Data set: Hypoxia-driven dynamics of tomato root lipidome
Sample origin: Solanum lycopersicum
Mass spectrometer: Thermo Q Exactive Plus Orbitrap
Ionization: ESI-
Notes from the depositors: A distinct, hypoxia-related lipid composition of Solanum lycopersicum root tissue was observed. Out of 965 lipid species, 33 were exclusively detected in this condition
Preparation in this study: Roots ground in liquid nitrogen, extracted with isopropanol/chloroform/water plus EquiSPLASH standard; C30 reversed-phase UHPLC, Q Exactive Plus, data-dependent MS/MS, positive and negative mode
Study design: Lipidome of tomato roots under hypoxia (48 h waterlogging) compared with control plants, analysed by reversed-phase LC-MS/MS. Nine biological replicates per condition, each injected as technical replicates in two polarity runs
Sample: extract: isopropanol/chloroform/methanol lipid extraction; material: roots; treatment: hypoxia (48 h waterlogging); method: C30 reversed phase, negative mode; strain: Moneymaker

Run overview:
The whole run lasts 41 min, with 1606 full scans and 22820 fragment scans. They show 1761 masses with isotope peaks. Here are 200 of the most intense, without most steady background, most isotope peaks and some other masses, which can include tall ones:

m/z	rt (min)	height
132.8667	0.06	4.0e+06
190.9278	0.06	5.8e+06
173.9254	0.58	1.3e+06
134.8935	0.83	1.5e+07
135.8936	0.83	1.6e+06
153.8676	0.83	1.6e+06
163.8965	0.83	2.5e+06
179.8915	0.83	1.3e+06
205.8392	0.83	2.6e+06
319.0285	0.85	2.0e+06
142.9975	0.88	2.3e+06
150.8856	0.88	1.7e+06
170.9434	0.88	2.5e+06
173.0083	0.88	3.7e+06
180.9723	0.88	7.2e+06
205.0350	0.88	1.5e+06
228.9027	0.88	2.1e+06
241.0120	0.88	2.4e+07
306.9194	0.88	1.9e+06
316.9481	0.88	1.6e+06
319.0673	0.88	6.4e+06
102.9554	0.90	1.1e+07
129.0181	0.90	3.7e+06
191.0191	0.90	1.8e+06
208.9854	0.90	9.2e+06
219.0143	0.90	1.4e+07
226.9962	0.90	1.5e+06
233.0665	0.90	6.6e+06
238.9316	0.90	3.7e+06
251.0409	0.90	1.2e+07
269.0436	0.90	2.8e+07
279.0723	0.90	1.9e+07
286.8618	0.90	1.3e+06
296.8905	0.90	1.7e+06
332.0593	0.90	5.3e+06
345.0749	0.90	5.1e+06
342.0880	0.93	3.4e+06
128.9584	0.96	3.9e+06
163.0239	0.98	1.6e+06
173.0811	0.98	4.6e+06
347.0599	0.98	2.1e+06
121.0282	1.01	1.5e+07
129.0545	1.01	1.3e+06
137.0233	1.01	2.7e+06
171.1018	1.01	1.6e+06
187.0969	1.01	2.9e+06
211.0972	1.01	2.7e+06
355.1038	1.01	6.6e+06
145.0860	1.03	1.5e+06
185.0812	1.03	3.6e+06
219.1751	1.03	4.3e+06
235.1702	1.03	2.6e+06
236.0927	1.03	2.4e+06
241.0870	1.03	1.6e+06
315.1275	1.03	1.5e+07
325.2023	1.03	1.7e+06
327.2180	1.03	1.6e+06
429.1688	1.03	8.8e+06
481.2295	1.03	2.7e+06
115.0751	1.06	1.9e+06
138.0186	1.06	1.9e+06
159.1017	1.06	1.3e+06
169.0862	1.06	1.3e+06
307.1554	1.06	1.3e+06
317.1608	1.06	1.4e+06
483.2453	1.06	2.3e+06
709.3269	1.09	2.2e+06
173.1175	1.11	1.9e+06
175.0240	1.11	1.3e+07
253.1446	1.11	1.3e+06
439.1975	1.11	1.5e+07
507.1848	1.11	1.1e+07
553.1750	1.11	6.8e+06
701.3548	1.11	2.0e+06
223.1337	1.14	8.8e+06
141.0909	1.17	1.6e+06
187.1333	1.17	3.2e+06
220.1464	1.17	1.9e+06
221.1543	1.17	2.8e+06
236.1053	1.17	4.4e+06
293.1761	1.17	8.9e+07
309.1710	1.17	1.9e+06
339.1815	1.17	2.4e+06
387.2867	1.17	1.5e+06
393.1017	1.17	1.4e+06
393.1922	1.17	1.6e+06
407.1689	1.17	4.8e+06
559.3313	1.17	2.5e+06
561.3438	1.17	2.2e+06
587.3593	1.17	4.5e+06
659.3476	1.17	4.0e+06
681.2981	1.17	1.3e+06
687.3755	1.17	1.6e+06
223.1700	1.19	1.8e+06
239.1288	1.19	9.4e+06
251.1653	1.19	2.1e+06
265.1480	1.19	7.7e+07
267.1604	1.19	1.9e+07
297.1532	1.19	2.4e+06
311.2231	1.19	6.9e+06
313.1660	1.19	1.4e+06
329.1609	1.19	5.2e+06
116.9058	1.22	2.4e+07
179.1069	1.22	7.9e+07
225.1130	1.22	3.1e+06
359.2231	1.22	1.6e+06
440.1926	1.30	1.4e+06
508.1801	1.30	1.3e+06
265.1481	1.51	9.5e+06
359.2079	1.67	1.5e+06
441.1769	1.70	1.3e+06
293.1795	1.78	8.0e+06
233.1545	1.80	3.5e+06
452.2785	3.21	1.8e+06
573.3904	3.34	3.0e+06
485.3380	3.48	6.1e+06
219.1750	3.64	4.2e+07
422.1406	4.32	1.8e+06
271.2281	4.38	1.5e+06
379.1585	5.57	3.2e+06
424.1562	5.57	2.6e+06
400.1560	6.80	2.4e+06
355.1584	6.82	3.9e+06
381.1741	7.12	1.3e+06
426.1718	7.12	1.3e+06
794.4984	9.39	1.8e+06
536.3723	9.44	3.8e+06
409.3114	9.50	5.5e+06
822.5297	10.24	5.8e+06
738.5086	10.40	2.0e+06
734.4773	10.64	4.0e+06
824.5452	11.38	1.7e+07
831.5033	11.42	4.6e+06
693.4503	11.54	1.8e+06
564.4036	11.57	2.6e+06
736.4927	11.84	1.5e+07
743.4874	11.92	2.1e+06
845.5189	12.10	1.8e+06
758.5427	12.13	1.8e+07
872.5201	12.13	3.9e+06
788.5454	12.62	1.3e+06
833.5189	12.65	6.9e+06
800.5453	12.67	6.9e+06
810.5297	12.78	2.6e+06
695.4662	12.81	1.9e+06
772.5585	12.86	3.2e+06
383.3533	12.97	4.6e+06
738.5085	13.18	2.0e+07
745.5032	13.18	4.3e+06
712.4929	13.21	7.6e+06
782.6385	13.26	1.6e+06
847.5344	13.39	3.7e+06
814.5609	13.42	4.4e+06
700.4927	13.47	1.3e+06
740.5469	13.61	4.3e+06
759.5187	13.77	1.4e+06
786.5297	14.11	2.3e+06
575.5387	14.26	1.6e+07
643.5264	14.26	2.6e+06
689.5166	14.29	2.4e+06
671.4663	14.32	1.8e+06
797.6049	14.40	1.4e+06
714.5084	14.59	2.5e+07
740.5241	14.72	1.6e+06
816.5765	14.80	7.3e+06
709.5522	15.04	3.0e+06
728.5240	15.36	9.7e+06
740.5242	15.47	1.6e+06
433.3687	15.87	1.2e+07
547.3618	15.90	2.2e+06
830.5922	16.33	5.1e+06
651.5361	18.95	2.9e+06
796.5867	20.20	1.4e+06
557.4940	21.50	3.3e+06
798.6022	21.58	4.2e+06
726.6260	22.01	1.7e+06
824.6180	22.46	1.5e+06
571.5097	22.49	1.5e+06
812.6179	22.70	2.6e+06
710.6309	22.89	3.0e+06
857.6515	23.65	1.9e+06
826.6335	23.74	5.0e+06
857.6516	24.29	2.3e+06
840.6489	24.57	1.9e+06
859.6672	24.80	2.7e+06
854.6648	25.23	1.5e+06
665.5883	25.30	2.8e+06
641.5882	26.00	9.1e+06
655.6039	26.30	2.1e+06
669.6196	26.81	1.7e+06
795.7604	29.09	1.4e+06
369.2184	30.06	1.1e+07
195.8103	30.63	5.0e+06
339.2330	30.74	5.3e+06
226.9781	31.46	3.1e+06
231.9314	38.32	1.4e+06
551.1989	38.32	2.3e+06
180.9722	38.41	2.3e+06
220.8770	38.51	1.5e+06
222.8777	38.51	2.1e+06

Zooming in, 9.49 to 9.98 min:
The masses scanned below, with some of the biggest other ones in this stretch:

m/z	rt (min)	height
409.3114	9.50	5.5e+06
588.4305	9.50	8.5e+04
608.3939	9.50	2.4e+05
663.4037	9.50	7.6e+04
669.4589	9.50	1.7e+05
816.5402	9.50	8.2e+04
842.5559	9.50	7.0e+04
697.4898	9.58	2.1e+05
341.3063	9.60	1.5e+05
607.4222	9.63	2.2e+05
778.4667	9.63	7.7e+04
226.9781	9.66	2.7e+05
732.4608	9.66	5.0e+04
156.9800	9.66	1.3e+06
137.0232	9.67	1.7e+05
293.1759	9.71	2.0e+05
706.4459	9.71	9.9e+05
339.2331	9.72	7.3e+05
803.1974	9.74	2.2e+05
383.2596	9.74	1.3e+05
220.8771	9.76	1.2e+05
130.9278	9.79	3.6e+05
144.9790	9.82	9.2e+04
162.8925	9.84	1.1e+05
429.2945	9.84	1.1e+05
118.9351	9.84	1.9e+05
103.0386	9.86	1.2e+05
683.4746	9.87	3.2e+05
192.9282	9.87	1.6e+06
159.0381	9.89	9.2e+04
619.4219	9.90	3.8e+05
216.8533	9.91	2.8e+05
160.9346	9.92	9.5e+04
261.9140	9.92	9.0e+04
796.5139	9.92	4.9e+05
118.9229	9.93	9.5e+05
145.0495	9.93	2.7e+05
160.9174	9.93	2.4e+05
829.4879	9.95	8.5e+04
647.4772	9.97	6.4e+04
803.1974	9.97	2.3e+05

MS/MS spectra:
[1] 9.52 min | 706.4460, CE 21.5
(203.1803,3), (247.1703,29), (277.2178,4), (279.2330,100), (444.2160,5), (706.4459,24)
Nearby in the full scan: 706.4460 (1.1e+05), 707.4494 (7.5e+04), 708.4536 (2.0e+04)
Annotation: Lipid: PE 16:4_18:2 (C39H66NO8P, [M-H]-). Double-bond positions are not determined.
Peak assignments: 247.1703: C16H23O2- | 279.2330: C18H31O2- | 444.2160: C21H35NO7P- | 706.4459: precursor

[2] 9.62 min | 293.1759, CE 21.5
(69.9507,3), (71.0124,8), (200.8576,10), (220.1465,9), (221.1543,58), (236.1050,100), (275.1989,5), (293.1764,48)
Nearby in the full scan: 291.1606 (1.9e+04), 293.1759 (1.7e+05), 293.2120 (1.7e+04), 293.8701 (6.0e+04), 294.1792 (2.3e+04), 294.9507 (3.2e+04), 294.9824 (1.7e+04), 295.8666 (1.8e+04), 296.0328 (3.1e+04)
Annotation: Ion formula C17H25O4-; adduct and structure open.
Peak assignments: 221.1543: C14H21O2- loss of C3H4O2 | 236.1050: C13H16O4-• | 293.1764: precursor

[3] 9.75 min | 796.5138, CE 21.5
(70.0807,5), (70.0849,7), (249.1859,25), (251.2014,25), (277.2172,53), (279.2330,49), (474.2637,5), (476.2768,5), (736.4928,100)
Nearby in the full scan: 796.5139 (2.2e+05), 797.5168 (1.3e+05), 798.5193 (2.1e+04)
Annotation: Level 3: PC 34:5 | C42H74NO8P | [M+HCOO]-.
Peak assignments: 249.1859: C16H25O2- | 251.2014: C16H27O2- | 277.2172: C18H29O2- | 279.2330: C18H31O2- | 474.2637: C23H41NO7P- | 476.2768: C23H43NO7P- | 736.4928: C41H71NO8P- loss of C2H4O2

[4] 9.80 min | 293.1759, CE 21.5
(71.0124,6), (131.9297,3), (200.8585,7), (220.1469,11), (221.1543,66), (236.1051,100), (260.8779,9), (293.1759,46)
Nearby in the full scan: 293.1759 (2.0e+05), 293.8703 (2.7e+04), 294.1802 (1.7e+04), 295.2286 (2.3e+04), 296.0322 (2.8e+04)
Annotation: Ion formula C17H25O4-; adduct and structure open.
Peak assignments: 220.1469: C14H20O2-• | 221.1543: C14H21O2- loss of C3H4O2 | 236.1051: C13H16O4-• | 293.1759: precursor

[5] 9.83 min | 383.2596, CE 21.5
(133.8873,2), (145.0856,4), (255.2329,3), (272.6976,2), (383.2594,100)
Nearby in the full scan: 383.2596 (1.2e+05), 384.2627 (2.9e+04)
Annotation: Best ion formula, uncertain: C25H35O3-. This scan alone may not settle the call.

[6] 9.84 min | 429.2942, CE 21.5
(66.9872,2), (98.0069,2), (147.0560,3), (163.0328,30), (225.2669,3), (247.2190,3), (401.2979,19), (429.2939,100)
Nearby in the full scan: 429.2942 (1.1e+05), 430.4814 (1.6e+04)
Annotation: Mass differences fit CO to 401.2979.

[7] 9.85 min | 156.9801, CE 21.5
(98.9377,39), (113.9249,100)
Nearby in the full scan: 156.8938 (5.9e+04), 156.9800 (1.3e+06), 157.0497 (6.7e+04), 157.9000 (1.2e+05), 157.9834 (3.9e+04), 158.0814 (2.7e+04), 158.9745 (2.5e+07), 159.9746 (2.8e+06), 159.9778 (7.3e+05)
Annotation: Reads as inorganic or metal-containing ion.

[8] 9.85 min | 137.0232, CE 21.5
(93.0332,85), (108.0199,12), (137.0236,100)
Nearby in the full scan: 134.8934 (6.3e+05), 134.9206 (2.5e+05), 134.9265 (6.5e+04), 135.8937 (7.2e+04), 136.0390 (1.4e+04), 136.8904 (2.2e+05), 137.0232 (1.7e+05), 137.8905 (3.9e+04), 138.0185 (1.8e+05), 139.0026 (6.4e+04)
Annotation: Reads as inorganic or metal-containing ion. This scan alone may not settle the call. The spectrum may be mixed.

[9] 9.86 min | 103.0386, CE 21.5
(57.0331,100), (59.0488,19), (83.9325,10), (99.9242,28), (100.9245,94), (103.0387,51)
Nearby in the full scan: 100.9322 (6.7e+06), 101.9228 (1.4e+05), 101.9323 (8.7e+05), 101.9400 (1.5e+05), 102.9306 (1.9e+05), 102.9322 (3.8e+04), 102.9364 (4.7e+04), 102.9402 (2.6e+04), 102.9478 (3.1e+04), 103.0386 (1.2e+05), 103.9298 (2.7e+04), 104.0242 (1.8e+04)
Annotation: Mass differences fit CH2O2 to 57.0331. The spectrum may be mixed.

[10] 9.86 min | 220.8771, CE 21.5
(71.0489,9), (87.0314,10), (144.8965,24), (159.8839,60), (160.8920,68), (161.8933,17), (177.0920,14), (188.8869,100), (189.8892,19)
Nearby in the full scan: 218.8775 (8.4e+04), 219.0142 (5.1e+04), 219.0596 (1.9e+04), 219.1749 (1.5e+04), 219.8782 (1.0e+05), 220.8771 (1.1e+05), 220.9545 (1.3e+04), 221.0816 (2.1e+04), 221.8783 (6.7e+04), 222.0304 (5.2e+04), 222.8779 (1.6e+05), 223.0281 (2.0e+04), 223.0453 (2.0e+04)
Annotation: Reads as inorganic or metal-containing ion.

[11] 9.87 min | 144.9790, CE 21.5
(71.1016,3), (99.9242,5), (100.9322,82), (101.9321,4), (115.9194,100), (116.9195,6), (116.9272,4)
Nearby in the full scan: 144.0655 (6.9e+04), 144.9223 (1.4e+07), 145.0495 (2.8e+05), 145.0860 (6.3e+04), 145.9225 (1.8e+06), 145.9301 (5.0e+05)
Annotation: Reads as inorganic or metal-containing ion. The spectrum may be mixed.

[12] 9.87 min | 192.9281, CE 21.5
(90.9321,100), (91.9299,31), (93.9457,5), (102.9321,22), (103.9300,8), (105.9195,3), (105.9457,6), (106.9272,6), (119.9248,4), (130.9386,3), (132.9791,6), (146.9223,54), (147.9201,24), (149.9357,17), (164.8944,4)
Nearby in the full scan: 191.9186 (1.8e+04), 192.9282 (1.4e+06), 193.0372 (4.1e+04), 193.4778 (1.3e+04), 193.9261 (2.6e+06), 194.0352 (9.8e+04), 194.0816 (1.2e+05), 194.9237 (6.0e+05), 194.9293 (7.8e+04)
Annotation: Reads as inorganic or metal-containing ion.

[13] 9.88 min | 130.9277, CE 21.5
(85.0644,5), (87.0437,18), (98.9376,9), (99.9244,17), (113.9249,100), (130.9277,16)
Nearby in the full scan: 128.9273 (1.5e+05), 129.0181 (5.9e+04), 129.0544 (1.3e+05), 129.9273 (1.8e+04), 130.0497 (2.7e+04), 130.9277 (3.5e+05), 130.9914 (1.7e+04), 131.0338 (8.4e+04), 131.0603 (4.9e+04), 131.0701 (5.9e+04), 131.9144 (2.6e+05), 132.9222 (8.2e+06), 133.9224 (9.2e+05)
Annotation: Reads as inorganic or metal-containing ion.

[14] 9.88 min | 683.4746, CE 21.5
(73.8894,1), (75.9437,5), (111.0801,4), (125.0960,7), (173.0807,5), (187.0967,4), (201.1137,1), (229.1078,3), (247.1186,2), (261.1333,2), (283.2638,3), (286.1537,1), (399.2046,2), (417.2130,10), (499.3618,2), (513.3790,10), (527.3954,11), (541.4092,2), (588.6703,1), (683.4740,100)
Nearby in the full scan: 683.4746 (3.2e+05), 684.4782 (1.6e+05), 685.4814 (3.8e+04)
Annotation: Best ion formula, uncertain: C38H67O10-.
Peak assignments: 187.0967: C9H15O4- | 201.1137: C10H17O4- | 229.1078: C11H17O5- | 247.1186: C11H19O6- | 283.2638: C18H35O2- | 417.2130: C20H33O9- | 513.3790: C29H53O7- | 527.3954: C30H55O7- | 683.4740: precursor

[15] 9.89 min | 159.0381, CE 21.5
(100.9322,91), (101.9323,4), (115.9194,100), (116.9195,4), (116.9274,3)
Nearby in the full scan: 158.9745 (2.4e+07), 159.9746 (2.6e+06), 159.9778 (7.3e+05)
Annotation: Reads as inorganic or metal-containing ion. The spectrum may be mixed.

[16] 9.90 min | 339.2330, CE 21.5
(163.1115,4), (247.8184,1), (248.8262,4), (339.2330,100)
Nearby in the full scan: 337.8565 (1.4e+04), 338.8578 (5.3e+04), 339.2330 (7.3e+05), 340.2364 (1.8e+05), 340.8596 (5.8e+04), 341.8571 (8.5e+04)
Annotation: Ion formula C23H31O2-; adduct and structure open.

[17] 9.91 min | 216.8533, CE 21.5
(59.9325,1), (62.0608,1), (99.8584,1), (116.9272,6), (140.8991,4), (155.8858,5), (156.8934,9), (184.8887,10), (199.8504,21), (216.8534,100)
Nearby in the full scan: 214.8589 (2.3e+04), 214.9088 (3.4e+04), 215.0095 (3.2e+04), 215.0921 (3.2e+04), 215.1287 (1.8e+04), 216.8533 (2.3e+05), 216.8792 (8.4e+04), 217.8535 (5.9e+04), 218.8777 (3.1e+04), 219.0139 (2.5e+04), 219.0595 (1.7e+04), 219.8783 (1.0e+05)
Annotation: Reads as inorganic or metal-containing ion.

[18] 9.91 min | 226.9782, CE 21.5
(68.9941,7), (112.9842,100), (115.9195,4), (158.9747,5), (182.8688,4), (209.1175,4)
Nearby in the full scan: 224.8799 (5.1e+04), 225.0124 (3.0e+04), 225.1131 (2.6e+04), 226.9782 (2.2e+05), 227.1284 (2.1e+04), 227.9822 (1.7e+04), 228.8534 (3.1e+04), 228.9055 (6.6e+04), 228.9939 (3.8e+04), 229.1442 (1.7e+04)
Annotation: Reads as inorganic or metal-containing ion. This scan alone may not settle the call.

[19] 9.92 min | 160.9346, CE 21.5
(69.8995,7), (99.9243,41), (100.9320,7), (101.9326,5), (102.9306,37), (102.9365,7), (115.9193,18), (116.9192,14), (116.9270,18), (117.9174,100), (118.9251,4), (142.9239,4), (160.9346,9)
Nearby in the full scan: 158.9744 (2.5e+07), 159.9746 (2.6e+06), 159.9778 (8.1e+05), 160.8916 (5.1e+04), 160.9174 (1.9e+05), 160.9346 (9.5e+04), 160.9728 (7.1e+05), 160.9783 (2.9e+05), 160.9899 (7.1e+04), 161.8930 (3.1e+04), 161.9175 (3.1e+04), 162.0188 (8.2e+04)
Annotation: Reads as inorganic or metal-containing ion. The spectrum may be mixed.

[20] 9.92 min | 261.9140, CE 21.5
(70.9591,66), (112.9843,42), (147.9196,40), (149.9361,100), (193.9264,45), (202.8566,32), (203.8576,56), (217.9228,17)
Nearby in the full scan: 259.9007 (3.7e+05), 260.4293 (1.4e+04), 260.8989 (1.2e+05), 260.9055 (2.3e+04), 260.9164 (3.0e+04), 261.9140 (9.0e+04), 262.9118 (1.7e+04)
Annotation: Reads as inorganic or metal-containing ion.

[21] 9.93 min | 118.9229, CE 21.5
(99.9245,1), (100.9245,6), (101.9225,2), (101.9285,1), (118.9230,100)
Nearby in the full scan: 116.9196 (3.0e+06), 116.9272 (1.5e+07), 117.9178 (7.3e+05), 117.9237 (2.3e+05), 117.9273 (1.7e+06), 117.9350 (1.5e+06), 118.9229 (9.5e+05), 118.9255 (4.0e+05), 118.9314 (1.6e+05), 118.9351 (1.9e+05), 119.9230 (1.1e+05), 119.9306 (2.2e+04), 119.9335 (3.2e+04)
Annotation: Reads as inorganic or metal-containing ion.

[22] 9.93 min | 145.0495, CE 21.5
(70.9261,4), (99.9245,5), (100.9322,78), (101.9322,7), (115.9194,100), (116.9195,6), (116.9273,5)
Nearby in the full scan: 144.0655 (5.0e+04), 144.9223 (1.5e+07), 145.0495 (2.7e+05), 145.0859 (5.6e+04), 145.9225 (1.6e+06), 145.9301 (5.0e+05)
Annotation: Reads as inorganic or metal-containing ion. The spectrum may be mixed.

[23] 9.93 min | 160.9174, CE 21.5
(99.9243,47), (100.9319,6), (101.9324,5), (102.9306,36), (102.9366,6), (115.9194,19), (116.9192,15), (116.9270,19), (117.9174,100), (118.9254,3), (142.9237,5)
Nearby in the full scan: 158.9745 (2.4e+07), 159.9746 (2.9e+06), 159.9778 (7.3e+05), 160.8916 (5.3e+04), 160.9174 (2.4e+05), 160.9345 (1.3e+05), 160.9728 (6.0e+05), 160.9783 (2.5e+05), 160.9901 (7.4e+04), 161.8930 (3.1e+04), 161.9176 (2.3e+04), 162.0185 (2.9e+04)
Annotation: Reads as inorganic or metal-containing ion. The spectrum may be mixed.

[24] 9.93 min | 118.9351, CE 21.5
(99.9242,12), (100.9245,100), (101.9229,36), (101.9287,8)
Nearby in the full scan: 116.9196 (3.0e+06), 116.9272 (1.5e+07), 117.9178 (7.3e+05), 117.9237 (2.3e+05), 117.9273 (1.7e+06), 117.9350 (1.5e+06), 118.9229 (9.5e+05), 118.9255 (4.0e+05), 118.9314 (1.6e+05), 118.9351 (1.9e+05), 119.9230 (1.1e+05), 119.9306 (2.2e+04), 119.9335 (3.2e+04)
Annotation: Reads as inorganic or metal-containing ion. The spectrum may be mixed.

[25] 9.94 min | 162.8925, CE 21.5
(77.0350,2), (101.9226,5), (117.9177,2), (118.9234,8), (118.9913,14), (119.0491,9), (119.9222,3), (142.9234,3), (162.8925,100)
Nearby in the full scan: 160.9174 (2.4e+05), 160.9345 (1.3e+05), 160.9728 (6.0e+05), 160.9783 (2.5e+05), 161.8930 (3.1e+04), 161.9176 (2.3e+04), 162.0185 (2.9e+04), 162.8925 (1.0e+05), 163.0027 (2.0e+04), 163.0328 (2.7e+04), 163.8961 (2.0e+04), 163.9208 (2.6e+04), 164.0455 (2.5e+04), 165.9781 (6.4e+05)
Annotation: Reads as inorganic or metal-containing ion. This scan alone may not settle the call.

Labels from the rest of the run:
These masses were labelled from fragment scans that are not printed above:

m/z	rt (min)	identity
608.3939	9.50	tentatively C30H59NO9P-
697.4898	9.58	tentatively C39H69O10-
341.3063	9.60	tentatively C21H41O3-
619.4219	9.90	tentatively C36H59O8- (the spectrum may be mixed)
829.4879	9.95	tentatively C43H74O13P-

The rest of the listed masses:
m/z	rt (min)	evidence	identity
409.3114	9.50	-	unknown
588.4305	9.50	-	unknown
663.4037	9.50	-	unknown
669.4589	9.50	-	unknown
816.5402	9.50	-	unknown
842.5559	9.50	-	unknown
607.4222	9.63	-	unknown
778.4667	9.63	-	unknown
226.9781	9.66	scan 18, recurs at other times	probably an inorganic or metal-containing ion (perhaps background, or a peak's tail)
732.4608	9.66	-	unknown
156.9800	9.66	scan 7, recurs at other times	probably an inorganic or metal-containing ion (perhaps background, or a peak's tail)
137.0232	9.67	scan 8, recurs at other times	probably an inorganic or metal-containing ion (perhaps background, or a peak's tail)
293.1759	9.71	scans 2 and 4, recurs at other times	C17H25O4- (perhaps background, or a peak's tail)
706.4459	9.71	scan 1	PE 16:4_18:2, C39H66NO8P [M-H]-
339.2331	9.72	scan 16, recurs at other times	probably C23H31O2- (perhaps background, or a peak's tail)
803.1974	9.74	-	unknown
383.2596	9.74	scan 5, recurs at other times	tentatively C25H35O3- (perhaps background, or a peak's tail)
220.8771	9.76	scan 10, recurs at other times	probably an inorganic or metal-containing ion (perhaps background, or a peak's tail)
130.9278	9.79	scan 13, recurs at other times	probably an inorganic or metal-containing ion (perhaps background, or a peak's tail)
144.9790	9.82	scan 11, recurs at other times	probably an inorganic or metal-containing ion (perhaps background, or a peak's tail)
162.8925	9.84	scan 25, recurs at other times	probably an inorganic or metal-containing ion (perhaps background, or a peak's tail)
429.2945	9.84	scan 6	unknown
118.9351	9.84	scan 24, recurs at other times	probably an inorganic or metal-containing ion (perhaps background, or a peak's tail)
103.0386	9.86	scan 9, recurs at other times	unknown (perhaps background, or a peak's tail)
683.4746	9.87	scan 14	tentatively C38H67O10-
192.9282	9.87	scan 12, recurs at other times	probably an inorganic or metal-containing ion (perhaps background, or a peak's tail)
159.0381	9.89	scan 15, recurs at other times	probably an inorganic or metal-containing ion (perhaps background, or a peak's tail)
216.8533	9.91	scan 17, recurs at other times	probably an inorganic or metal-containing ion (perhaps background, or a peak's tail)
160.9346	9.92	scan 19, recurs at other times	probably an inorganic or metal-containing ion (perhaps background, or a peak's tail)
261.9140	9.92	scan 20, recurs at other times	probably an inorganic or metal-containing ion (perhaps background, or a peak's tail)
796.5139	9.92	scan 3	PC 34:5, C42H74NO8P [M+HCOO]-
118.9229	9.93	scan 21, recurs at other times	probably an inorganic or metal-containing ion (perhaps background, or a peak's tail)
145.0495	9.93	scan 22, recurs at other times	probably an inorganic or metal-containing ion (perhaps background, or a peak's tail)
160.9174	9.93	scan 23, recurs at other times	probably an inorganic or metal-containing ion (perhaps background, or a peak's tail)
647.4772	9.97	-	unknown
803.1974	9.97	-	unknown